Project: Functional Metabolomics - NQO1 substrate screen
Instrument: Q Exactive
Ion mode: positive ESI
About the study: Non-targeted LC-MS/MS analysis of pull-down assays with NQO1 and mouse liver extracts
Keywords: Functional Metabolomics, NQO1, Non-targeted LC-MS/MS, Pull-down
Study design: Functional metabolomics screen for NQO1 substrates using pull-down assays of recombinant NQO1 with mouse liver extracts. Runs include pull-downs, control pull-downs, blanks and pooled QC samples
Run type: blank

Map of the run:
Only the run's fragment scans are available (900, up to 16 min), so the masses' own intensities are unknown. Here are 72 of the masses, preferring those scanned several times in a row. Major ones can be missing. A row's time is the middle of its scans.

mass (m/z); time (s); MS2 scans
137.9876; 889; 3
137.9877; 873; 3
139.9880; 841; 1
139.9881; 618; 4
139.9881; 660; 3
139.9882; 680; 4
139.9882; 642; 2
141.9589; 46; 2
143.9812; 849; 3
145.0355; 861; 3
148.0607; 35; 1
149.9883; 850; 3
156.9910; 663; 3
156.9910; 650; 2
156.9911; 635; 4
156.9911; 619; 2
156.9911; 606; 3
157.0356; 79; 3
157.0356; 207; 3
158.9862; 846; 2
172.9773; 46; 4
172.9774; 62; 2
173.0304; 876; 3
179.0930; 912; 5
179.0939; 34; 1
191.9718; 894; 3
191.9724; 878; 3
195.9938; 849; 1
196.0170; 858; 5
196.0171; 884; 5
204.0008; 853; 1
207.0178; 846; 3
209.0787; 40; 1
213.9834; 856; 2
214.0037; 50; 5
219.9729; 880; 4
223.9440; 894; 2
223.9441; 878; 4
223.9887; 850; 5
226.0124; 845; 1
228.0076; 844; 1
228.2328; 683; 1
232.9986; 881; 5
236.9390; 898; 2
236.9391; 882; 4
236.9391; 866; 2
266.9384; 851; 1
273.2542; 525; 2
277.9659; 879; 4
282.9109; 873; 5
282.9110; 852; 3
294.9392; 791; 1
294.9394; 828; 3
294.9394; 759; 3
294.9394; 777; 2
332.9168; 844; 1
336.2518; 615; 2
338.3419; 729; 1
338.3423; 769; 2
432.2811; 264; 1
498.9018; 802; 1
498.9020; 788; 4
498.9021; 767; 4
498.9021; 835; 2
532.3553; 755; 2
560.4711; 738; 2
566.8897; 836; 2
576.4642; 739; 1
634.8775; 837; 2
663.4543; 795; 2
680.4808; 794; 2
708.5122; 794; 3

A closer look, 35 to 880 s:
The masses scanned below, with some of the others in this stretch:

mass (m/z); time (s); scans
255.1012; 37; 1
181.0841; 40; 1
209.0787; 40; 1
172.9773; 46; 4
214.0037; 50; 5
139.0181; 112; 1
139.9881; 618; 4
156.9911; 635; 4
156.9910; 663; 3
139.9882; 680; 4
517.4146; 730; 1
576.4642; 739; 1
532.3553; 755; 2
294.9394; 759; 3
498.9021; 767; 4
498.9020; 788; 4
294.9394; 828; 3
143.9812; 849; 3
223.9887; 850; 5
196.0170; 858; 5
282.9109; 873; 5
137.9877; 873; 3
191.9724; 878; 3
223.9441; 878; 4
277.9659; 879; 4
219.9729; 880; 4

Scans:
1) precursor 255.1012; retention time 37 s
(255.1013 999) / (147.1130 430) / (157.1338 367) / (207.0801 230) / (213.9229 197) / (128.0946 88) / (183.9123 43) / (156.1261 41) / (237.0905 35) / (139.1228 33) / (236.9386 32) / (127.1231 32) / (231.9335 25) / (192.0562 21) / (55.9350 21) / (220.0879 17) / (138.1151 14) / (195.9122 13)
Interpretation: Peaks explained: 207.0801 C7H15N2O3S+, 157.1338 C8H17N2O+, 147.1130 C6H15N2O2+. Likely formula C8H18N2O5S ([M+H]+, ion C8H19N2O5S+).
Ranked candidates for C8H18N2O5S [M+H]+:
O=S(=O)(O)CC[N+]1([O-])CCN(CCO)CC1 (in silico): 21%
other: 79%

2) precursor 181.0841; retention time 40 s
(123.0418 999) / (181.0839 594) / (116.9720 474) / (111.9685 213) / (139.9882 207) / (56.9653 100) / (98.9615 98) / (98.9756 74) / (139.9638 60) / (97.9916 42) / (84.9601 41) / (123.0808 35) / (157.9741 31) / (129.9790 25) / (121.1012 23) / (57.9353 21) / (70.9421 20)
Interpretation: Ion formula probably C8H14NaO3+.
Ranked candidates for C8H14O3 [M+Na]+:
1-hydroxypropyl 2-methylbut-2-enoate, CC=C(C)C(=O)OC(O)CC: 33%
1-hydroxypropyl 3-methylbut-2-enoate, CCC(O)OC(=O)C=C(C)C: 17%
other: 50%

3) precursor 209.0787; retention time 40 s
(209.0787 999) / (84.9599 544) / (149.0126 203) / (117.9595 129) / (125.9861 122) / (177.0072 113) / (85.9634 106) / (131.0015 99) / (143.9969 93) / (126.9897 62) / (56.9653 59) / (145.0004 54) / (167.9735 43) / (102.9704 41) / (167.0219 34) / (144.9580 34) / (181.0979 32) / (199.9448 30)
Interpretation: Composition C9H14NaO4+; not identified further. Another ion of the same compound would help confirm this. Much of the strong signal is not assigned to this ion.

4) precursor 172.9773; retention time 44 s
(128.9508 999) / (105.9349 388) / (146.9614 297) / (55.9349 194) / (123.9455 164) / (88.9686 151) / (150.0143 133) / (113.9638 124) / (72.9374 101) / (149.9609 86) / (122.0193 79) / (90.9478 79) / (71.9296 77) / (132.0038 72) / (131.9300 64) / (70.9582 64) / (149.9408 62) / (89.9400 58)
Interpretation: Likely inorganic or metal-containing ion.

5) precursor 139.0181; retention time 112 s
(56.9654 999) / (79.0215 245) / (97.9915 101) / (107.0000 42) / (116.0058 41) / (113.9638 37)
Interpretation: Reads as calcium adduct ion (CaC4H7N2O+). This scan alone may not settle the call.

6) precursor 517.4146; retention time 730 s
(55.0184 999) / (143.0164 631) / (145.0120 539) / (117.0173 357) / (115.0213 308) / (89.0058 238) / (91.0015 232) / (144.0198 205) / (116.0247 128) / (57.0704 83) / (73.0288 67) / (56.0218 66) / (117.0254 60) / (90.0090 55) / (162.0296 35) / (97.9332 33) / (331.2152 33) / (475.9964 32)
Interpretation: No annotation.

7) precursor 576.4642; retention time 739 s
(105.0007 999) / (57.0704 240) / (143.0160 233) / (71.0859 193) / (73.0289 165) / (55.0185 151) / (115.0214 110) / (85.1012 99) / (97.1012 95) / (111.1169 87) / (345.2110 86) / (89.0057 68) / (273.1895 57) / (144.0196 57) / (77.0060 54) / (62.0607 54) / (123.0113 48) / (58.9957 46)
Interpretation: Assigned ions: 143.0160 C6H7O2S+, 105.0007 C3H5O2S+, 73.0289 C3H5O2+, 71.0859 C5H11+, 57.0704 C4H9+, 55.0185 C3H3O+. Likely formula C32H62O5S ([M+NH4]+, ion C32H66NO5S+). Class: Carboxylic acids and derivatives.
Ranked candidates for C32H62O5S [M+NH4]+:
CCCCCCCCCCCCCCOC(=O)CCS(=O)CCC(=O)OCCCCCCCCCCCC (in silico): 20%
other: 80%

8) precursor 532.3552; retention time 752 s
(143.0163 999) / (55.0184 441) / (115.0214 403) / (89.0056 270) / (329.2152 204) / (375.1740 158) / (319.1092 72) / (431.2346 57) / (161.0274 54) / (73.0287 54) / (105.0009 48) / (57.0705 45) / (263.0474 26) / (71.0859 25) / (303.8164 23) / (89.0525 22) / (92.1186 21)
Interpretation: No annotation.

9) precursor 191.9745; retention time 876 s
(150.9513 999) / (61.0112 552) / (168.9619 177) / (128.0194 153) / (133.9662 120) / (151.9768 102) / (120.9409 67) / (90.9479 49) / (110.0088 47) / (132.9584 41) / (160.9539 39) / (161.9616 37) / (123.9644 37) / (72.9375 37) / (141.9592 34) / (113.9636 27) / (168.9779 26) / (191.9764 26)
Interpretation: Likely inorganic or metal-containing ion.

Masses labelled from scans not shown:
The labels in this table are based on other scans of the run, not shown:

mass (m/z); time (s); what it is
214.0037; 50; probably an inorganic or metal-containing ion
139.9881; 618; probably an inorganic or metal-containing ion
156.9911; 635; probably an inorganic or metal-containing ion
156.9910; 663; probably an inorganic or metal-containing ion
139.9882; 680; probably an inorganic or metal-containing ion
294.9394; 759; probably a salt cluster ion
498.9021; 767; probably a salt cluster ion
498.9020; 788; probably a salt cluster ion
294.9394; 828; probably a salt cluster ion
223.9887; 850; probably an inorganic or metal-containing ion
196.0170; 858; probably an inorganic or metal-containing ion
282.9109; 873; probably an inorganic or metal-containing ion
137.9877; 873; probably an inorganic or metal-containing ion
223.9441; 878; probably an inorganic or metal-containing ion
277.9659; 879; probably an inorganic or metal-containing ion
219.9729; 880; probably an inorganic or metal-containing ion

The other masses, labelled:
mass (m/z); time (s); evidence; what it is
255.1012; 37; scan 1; probably C8H18N2O5S [M+H]+
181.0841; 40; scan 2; tentatively C8H14NaO3+
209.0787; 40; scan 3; probably C9H14NaO4+ (the spectrum may be mixed)
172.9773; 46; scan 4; probably an inorganic or metal-containing ion
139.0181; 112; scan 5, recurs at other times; probably a calcium adduct ion (perhaps background, or a peak's tail)
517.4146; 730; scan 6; unassigned
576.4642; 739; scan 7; probably C32H62O5S [M+NH4]+
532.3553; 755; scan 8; unassigned
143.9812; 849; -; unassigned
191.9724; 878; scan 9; probably an inorganic or metal-containing ion